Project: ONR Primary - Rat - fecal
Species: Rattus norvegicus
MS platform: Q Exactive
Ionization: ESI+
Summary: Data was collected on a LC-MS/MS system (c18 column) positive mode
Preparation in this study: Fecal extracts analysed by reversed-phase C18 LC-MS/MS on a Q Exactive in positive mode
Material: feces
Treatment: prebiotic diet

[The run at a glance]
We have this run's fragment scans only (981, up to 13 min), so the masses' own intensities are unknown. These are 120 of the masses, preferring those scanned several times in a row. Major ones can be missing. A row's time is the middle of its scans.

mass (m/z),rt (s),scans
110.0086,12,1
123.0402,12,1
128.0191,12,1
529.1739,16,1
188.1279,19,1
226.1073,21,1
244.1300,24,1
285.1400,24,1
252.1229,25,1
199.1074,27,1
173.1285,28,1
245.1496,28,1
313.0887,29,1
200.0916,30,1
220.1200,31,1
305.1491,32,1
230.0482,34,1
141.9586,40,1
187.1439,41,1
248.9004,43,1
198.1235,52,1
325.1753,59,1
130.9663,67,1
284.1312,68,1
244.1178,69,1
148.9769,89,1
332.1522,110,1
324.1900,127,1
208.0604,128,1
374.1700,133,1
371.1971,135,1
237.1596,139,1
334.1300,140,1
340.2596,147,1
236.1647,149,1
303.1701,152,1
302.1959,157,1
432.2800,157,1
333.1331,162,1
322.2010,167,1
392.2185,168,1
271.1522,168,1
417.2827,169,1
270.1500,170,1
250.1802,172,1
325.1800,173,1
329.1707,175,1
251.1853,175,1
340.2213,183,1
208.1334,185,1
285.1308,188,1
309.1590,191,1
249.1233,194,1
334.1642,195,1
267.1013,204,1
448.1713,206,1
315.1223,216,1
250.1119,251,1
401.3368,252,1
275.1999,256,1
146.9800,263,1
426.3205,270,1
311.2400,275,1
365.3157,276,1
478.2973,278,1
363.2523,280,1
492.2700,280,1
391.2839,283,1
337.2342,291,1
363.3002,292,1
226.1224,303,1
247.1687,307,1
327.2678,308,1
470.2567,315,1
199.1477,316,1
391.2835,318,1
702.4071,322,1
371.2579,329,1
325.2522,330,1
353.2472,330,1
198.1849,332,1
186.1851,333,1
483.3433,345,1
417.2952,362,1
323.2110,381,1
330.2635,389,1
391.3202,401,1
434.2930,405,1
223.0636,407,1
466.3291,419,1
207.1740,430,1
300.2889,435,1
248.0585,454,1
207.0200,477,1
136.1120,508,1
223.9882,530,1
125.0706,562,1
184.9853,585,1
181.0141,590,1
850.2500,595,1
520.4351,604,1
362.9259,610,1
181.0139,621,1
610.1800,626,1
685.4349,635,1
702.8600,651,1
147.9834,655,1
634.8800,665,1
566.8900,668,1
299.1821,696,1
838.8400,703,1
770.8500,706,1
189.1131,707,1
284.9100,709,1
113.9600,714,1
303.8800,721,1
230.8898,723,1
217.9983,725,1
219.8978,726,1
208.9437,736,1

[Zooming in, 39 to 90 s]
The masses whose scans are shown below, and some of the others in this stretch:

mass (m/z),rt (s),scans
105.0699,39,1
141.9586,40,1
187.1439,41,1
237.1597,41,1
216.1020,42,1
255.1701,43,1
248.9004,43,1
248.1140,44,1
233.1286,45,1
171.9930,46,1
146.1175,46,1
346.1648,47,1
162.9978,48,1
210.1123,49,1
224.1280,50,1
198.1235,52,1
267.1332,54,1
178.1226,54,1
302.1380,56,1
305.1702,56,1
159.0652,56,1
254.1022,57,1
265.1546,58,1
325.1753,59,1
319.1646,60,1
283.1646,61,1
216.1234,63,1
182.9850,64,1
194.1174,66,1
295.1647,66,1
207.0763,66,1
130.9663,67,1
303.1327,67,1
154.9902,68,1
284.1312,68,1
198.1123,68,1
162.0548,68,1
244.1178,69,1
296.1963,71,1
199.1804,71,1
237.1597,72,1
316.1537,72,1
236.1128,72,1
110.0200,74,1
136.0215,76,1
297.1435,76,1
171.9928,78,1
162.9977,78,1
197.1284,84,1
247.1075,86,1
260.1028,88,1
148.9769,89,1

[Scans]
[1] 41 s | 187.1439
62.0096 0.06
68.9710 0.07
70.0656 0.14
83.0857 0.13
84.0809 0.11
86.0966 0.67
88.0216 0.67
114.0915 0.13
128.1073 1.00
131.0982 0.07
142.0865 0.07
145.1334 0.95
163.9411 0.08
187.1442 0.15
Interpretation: N-(5-acetamidopentyl)acetamide, CC(=O)NCCCCCNC(C)=O; C9H18N2O2, [M+H]+. No standard was run. Confidence 0.94. Class: Carboxylic acids and derivatives.
Ranked candidates for C9H18N2O2 [M+H]+:
- N-(5-acetamidopentyl)acetamide, CC(=O)NCCCCCNC(C)=O: 94%
- something else: 6%
Assigned peaks:
- 70.0656 = C4H8N+ (loss of C5H11NO2)
- 83.0857 = C6H11+ (loss of C3H8N2O2)
- 84.0809 = C5H10N+ (loss of C4H9NO2)
- 86.0966 = C5H12N+ (loss of C4H7NO2)
- 114.0915 = C6H12NO+ (piece *CCCCNC(C)=O)
- 128.1073 = C7H14NO+ (piece *CCCCCNC(C)=O)
- 142.0865 = C7H12NO2+ (loss of C2H7N)
- 145.1334 = C7H17N2O+ (loss of C2H2O)
- 187.1442 = C9H19N2O2+ precursor

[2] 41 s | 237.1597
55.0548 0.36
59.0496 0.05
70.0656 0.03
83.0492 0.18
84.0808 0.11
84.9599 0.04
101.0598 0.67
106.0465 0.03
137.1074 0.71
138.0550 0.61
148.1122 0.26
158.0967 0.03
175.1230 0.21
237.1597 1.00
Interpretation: Ion formula C13H21N2O2+; adduct and structure open. Confidence 0.99.
Assigned peaks:
- 55.0548 = C4H7+ (loss of C9H14N2O2)
- 59.0496 = C3H7O+ (loss of C10H14N2O)
- 70.0656 = C4H8N+ (loss of C9H13NO2)
- 83.0492 = C5H7O+ (loss of C8H14N2O)
- 84.0808 = C5H10N+ (loss of C8H11NO2)
- 101.0598 = C5H9O2+ (loss of C8H12N2)
- 137.1074 = C8H13N2+ (loss of C5H8O2)
- 138.0550 = C7H8NO2+ (loss of C6H13N)
- 148.1122 = C10H14N+ (loss of C3H7NO2)
- 175.1230 = C11H15N2+ (loss of C2H6O2)
- 237.1597 = C13H21N2O2+ precursor

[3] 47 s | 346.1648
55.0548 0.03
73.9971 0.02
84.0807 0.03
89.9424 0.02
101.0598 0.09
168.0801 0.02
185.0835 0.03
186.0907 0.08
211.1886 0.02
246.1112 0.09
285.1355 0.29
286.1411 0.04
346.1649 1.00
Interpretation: Best ion formula, uncertain: C19H24NO5+. A better scan would help confirm this. Confidence 0.68.
Ranked candidates for C19H23NO5 [M+H]+:
- COc1cccc(OC)c1OCCNCC1COc2ccccc2O1: 30%
- something else: 70%
Assigned peaks:
- 55.0548 = C4H7+
- 84.0807 = C5H10N+
- 101.0598 = C5H9O2+
- 168.0801 = C12H10N+ (loss of C7H14O5)
- 186.0907 = C12H12NO+ (loss of C7H12O4)
- 246.1112 = C14H16NO3+ (loss of C5H8O2)
- 285.1355 = C17H19NO3+•
- 346.1649 = C19H24NO5+ precursor

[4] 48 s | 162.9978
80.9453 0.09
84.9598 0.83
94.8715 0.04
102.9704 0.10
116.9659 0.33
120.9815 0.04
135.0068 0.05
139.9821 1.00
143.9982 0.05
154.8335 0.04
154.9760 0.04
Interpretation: Likely inorganic or metal-containing ion. A better scan would help confirm this. Confidence 0.78.

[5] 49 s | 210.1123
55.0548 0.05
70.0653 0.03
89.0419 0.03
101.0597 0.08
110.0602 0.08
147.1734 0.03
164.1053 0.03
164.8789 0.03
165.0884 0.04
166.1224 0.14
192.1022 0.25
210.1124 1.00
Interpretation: C11H16NO3+; most likely C11H15NO3 as [M+H]+. No structure assigned. Confidence 0.90.
Assigned peaks:
- 55.0548 = C4H7+ (loss of C7H9NO3)
- 70.0653 = C4H8N+ (loss of C7H8O3)
- 101.0597 = C5H9O2+ (loss of C6H7NO)
- 110.0602 = C6H8NO+ (loss of C5H8O2)
- 166.1224 = C10H16NO+ (loss of CO2)
- 192.1022 = C11H14NO2+ (loss of H2O)
- 210.1124 = C11H16NO3+ precursor

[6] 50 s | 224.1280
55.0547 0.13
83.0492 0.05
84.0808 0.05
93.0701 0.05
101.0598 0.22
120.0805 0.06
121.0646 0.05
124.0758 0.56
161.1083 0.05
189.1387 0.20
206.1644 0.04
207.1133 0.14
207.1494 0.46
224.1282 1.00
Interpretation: Ion formula C12H18NO3+; adduct and structure open. A better scan would help confirm this. Confidence 0.97.
Assigned peaks:
- 55.0547 = C4H7+ (loss of C8H11NO3)
- 83.0492 = C5H7O+ (loss of C7H11NO2)
- 84.0808 = C5H10N+ (loss of C7H8O3)
- 93.0701 = C7H9+ (loss of C5H9NO3)
- 101.0598 = C5H9O2+ (loss of C7H9NO)
- 120.0805 = C8H10N+ (loss of C4H8O3)
- 121.0646 = C8H9O+ (loss of C4H9NO2)
- 124.0758 = C7H10NO+ (loss of C5H8O2)
- 224.1282 = C12H18NO3+ precursor

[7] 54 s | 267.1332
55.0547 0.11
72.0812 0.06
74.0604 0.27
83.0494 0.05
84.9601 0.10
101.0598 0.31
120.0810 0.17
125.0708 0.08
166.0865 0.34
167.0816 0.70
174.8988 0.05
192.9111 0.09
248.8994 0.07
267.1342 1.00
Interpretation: C13H19N2O4+; most likely C13H18N2O4 as [M+H]+. No structure assigned. Confidence 0.99. Class: Carboxylic acids and derivatives.
Assigned peaks:
- 55.0547 = C4H7+
- 72.0812 = C4H10N+ (loss of C9H9NO4)
- 74.0604 = C3H8NO+ (loss of C10H11NO3)
- 83.0494 = C5H7O+ (loss of C8H12N2O3)
- 101.0598 = C5H9O2+ (loss of C8H10N2O2)
- 120.0810 = C8H10N+ (loss of C5H9NO4)
- 125.0708 = C6H9N2O+ (loss of C7H10O3)
- 166.0865 = C9H12NO2+ (loss of C4H7NO2)
- 167.0816 = C8H11N2O2+ (loss of C5H8O2)
- 267.1342 = C13H19N2O4+ precursor

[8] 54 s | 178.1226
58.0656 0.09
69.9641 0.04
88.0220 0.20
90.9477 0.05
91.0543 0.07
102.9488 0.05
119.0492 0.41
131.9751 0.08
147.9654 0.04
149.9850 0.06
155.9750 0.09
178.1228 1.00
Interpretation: Ion formula C11H16NO+; adduct and structure open.

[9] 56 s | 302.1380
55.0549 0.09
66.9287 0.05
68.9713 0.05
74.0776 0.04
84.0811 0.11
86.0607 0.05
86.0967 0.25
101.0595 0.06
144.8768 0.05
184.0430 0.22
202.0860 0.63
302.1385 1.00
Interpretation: Best ion formula, uncertain: C17H20NO4+. A better scan would help confirm this. Confidence 0.72.
Assigned peaks:
- 55.0549 = C4H7+
- 84.0811 = C5H10N+
- 86.0607 = C4H8NO+
- 86.0967 = C5H12N+
- 101.0595 = C5H9O2+
- 202.0860 = C12H12NO2+ (loss of C5H8O2)
- 302.1385 = C17H20NO4+ precursor

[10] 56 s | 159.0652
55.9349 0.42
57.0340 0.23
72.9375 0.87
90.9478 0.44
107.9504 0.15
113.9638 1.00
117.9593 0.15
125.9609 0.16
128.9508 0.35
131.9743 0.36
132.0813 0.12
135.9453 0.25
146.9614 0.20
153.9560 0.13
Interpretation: Best ion formula, uncertain: C7H11O4+. The call may need more than this one scan. Much of the strong signal is not assigned to this ion.

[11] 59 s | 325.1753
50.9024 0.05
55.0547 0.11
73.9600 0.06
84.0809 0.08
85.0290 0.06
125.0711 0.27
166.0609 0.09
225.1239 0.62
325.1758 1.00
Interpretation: C16H25N2O5+; most likely C16H24N2O5 as [M+H]+. No structure assigned. A better scan would help confirm this. Confidence 0.71.
Assigned peaks:
- 55.0547 = C4H7+
- 84.0809 = C5H10N+
- 85.0290 = C4H5O2+
- 125.0711 = C6H9N2O+
- 225.1239 = C11H17N2O3+ (loss of C5H8O2)
- 325.1758 = C16H25N2O5+ precursor

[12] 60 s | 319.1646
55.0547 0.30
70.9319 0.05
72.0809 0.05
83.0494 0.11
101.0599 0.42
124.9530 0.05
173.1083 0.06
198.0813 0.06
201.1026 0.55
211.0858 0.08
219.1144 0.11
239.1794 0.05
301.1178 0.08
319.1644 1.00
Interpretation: Losses from the precursor: C6H10O4 to 173.1083. Fragments with one fitting formula: 83.0494 C5H7O+, 72.0809 C4H10N+, 55.0547 C4H7+.

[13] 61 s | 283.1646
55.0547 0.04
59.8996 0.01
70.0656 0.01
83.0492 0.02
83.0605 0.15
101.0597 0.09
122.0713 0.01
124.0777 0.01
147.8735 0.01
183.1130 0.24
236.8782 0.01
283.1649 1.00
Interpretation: Best ion formula, uncertain: C14H23N2O4+. Confidence 0.62.
Ranked candidates for C14H23N2O4 [M]+:
- Cc1n(CCCCC(=O)O)cc[n+]1CCCCC(=O)O (in silico): 16%
- something else: 84%
Assigned peaks:
- 55.0547 = C4H7+
- 83.0492 = C5H7O+
- 83.0605 = C4H7N2+
- 101.0597 = C5H9O2+ (loss of C9H14N2O2)
- 183.1130 = C9H15N2O2+ (loss of C5H8O2)
- 283.1649 = C14H23N2O4+ precursor

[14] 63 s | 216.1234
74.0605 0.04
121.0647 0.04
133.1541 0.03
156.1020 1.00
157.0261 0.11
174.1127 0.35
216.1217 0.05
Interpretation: C10H18NO4+; most likely C10H17NO4 as [M+H]+. No structure assigned. Confidence 0.85.
Assigned peaks:
- 74.0605 = C3H8NO+ (loss of C7H10O3)
- 156.1020 = C8H14NO2+ (loss of C2H4O2)
- 174.1127 = C8H16NO3+ (loss of C2H2O)
- 216.1217 = C10H18NO4+ precursor

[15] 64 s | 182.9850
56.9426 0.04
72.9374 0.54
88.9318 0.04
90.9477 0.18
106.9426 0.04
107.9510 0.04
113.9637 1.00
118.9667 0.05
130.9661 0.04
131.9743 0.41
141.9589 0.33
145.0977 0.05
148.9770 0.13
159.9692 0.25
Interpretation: Likely inorganic or metal-containing ion. Confidence 0.80.

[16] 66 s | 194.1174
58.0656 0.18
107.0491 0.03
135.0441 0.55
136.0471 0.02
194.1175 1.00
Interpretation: Tentatively (4-carboxyphenyl)methyl-trimethylazanium, C[N+](C)(C)Cc1ccc(C(=O)O)cc1 or a related isomer (C11H16NO2, [M]+). Confidence 0.52.
Ranked candidates for C11H16NO2 [M]+:
- (4-carboxyphenyl)methyl-trimethylazanium, C[N+](C)(C)Cc1ccc(C(=O)O)cc1: 48%
- (3-carboxyphenyl)methyl-trimethylazanium, C[N+](C)(C)Cc1cccc(C(=O)O)c1: 6%
- something else: 46%
Assigned peaks:
- 58.0656 = C3H8N+ (loss of C8H8O2)
- 107.0491 = C7H7O+ (loss of C4H9NO)
- 135.0441 = C8H7O2+ (loss of C3H9N)
- 194.1175 = C11H16NO2+ precursor

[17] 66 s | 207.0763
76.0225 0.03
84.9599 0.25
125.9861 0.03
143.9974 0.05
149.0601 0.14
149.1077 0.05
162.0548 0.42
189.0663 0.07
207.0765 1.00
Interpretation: Best ion formula, uncertain: C10H11N2O3+. Confidence 0.82.
Assigned peaks:
- 149.0601 = C9H9O2+ (loss of CH2N2O)
- 162.0548 = C9H8NO2+ (loss of CH3NO)
- 189.0663 = C10H9N2O2+ (loss of H2O)
- 207.0765 = C10H11N2O3+ precursor

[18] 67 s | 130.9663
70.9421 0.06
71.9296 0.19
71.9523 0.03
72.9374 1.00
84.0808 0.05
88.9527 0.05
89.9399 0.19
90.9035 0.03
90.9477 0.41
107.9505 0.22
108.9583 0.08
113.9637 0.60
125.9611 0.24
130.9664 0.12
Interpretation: Likely inorganic or metal-containing ion. Confidence 0.80.

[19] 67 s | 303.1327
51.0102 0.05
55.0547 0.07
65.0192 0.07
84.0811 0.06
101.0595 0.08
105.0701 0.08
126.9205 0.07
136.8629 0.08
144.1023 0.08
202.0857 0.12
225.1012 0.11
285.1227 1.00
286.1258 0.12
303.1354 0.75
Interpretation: Best ion formula, uncertain: C16H19N2O4+. The call may need more than this one scan. Confidence 0.53.
Assigned peaks:
- 55.0547 = C4H7+
- 84.0811 = C5H10N+
- 101.0595 = C5H9O2+
- 105.0701 = C8H9+ (loss of C8H10N2O4)
- 144.1023 = C7H14NO2+ (loss of C9H5NO2)
- 202.0857 = C12H12NO2+ (loss of C4H7NO2)
- 225.1012 = C14H13N2O+ (loss of C2H6O3)
- 285.1227 = C16H17N2O3+ (loss of H2O)
- 303.1354 = C16H19N2O4+ precursor

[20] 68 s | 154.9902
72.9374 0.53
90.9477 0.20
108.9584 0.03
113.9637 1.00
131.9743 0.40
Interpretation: Likely inorganic or metal-containing ion. Confidence 0.80.

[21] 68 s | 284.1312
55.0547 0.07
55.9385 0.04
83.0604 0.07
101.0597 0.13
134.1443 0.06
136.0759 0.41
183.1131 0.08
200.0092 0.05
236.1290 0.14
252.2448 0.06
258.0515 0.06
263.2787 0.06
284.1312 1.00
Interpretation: Best ion formula, uncertain: C14H22NO3S+. Confidence 0.55.
Assigned peaks:
- 55.0547 = C4H7+
- 101.0597 = C5H9O2+ (loss of C9H13NOS)
- 136.0759 = C8H10NO+ (loss of C6H12O2S)
- 236.1290 = C13H18NO3+ (loss of CH4S)
- 284.1312 = C14H22NO3S+ precursor

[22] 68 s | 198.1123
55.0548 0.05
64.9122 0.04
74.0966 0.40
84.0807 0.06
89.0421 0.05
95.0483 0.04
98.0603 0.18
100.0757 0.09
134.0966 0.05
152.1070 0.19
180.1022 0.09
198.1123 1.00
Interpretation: Ion formula C10H16NO3+; adduct and structure open. Confidence 1.00.
Assigned peaks:
- 55.0548 = C4H7+ (loss of C6H9NO3)
- 74.0966 = C4H12N+ (loss of C6H4O3)
- 84.0807 = C5H10N+ (loss of C5H6O3)
- 95.0483 = C6H7O+ (loss of C4H9NO2)
- 98.0603 = C5H8NO+ (loss of C5H8O2)
- 100.0757 = C5H10NO+ (loss of C5H6O2)
- 134.0966 = C9H12N+ (loss of CH2O2 + H2O)
- 152.1070 = C9H14NO+ (loss of CH2O2)
- 180.1022 = C10H14NO2+ (loss of H2O)
- 198.1123 = C10H16NO3+ precursor

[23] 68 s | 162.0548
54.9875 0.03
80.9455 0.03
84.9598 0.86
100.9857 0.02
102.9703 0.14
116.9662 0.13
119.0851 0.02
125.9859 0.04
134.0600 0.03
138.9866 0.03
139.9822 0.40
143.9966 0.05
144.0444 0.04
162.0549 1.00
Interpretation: Best ion formula, uncertain: C9H8NO2+. May be an in-source fragment. Much of the strong signal is not assigned to this ion.

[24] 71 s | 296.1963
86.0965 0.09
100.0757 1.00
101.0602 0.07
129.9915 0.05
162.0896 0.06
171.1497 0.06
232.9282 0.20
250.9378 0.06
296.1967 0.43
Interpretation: Formula candidates: C15H26N3O3+, score 0.51. Top candidate: [M+H]+ of C15H25N3O3. If C15H26N3O3+: fragments: 171.1497 C9H19N2O+, 101.0602 C5H9O2+, 100.0757 C5H10NO+, 86.0965 C5H12N+.

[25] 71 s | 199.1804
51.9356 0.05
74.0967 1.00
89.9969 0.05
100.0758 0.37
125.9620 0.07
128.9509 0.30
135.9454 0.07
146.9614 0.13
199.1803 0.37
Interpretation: C11H23N2O+; most likely C11H22N2O as [M+H]+. No structure assigned. Confidence 0.98. Class: Organic carbonic acids and derivatives.
Ranked candidates for C11H22N2O [M+H]+:
- 3-cyclohexyl-1,1-diethylurea, CCN(CC)C(=O)NC1CCCCC1: 18%
- something else: 82%
Assigned peaks:
- 74.0967 = C4H12N+ (loss of C7H11NO)
- 100.0758 = C5H10NO+ (loss of C6H13N)
- 199.1803 = C11H23N2O+ precursor

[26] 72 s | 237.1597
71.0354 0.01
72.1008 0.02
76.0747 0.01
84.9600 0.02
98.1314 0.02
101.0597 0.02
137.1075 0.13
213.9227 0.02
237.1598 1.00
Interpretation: Best ion formula, uncertain: C13H21N2O2+. Confidence 0.71.
Assigned peaks:
- 76.0747 = C3H10NO+ (loss of C10H11NO)
- 101.0597 = C5H9O2+ (loss of C8H12N2)
- 137.1075 = C8H13N2+ (loss of C5H8O2)
- 237.1598 = C13H21N2O2+ precursor

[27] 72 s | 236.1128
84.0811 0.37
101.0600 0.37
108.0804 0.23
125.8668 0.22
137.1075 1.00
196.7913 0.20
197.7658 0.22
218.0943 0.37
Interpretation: Fragments with one fitting formula: 137.1075 C8H13N2+, 101.0600 C5H9O2+, 84.0811 C5H10N+.

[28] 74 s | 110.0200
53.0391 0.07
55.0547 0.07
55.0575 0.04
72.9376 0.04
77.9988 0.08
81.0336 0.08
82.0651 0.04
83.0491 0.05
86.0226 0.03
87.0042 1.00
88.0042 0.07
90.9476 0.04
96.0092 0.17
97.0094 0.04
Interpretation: Likely inorganic or metal-containing ion. A better scan would help confirm this. Confidence 0.90.

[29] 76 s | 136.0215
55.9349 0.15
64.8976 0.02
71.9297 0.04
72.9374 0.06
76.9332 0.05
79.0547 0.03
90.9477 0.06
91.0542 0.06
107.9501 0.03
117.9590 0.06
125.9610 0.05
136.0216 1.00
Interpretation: Likely inorganic or metal-containing ion. Confidence 0.80.

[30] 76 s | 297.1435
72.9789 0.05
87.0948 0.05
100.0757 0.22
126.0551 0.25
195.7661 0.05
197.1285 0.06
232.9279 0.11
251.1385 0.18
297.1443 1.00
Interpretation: Best ion formula, uncertain: C14H21N2O5+. Confidence 0.66.
Assigned peaks:
- 100.0757 = C5H10NO+ (loss of C9H11NO4)
- 126.0551 = C6H8NO2+ (loss of C8H13NO3)
- 197.1285 = C10H17N2O2+ (loss of C4H4O3)
- 251.1385 = C13H19N2O3+ (loss of CH2O2)
- 297.1443 = C14H21N2O5+ precursor

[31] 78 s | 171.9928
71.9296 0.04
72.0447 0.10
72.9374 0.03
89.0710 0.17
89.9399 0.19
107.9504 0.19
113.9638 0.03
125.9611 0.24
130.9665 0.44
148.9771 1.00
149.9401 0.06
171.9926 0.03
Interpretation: Likely inorganic or metal-containing ion. Confidence 0.80.

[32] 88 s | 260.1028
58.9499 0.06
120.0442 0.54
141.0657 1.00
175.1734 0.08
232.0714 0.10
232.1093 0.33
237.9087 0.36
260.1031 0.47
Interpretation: Best ion formula, uncertain: C13H14N3O3+. Confidence 0.60.
Assigned peaks:
- 120.0442 = C7H6NO+ (loss of C6H8N2O2)
- 141.0657 = C6H9N2O2+ (loss of C7H5NO)
- 232.0714 = C11H10N3O3+ (loss of C2H4)
- 232.1093 = C12H14N3O2+ (loss of CO)
- 260.1031 = C13H14N3O3+ precursor

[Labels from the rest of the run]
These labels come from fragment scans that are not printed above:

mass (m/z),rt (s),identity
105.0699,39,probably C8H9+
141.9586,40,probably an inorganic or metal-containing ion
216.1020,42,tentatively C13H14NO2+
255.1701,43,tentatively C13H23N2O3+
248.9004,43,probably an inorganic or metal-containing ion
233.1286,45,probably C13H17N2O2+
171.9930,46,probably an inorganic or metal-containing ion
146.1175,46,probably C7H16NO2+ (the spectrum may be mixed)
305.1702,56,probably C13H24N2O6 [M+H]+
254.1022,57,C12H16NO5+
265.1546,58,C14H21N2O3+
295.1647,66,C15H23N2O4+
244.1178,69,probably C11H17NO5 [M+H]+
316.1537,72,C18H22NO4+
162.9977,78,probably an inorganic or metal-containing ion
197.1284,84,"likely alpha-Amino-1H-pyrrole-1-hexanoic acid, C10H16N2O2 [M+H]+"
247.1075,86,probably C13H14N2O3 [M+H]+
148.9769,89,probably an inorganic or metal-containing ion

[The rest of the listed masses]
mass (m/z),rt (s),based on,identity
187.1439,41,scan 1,"N-(5-acetamidopentyl)acetamide, C9H18N2O2 [M+H]+"
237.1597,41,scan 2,C13H21N2O2+
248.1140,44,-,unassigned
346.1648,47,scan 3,tentatively C19H24NO5+
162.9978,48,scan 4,probably an inorganic or metal-containing ion
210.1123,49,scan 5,probably C11H15NO3 [M+H]+
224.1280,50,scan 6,probably C12H18NO3+
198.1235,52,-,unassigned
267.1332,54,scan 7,probably C13H18N2O4 [M+H]+
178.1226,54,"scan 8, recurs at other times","probably C11H16NO+ (perhaps background, or a peak's tail)"
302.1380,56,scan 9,tentatively C17H20NO4+
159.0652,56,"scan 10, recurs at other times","tentatively C7H11O4+ (the spectrum may be mixed) (perhaps background, or a peak's tail)"
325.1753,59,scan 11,probably C16H24N2O5 [M+H]+
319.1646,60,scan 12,unassigned
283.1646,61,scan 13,tentatively C14H23N2O4+
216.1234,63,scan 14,probably C10H17NO4 [M+H]+
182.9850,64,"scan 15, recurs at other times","probably an inorganic or metal-containing ion (perhaps background, or a peak's tail)"
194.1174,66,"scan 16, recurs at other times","tentatively (4-carboxyphenyl)methyl-trimethylazanium or an isomer, C11H16NO2 [M]+, usually a lab contaminant (perhaps background, or a peak's tail)"
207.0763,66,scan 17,tentatively C10H11N2O3+
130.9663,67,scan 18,probably an inorganic or metal-containing ion
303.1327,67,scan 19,tentatively C16H19N2O4+
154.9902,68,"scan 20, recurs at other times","probably an inorganic or metal-containing ion (perhaps background, or a peak's tail)"
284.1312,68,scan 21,tentatively C14H22NO3S+
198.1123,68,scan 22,C10H16NO3+
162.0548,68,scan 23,tentatively C9H8NO2+ (the spectrum may be mixed)
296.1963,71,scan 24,unassigned
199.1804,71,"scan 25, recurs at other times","probably C11H22N2O [M+H]+ (perhaps background, or a peak's tail)"
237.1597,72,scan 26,tentatively C13H21N2O2+
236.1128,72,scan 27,unassigned
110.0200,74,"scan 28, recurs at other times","probably an inorganic or metal-containing ion (perhaps background, or a peak's tail)"
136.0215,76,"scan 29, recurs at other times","probably an inorganic or metal-containing ion (perhaps background, or a peak's tail)"
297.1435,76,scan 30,tentatively C14H21N2O5+
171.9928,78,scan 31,probably an inorganic or metal-containing ion
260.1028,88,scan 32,tentatively C13H14N3O3+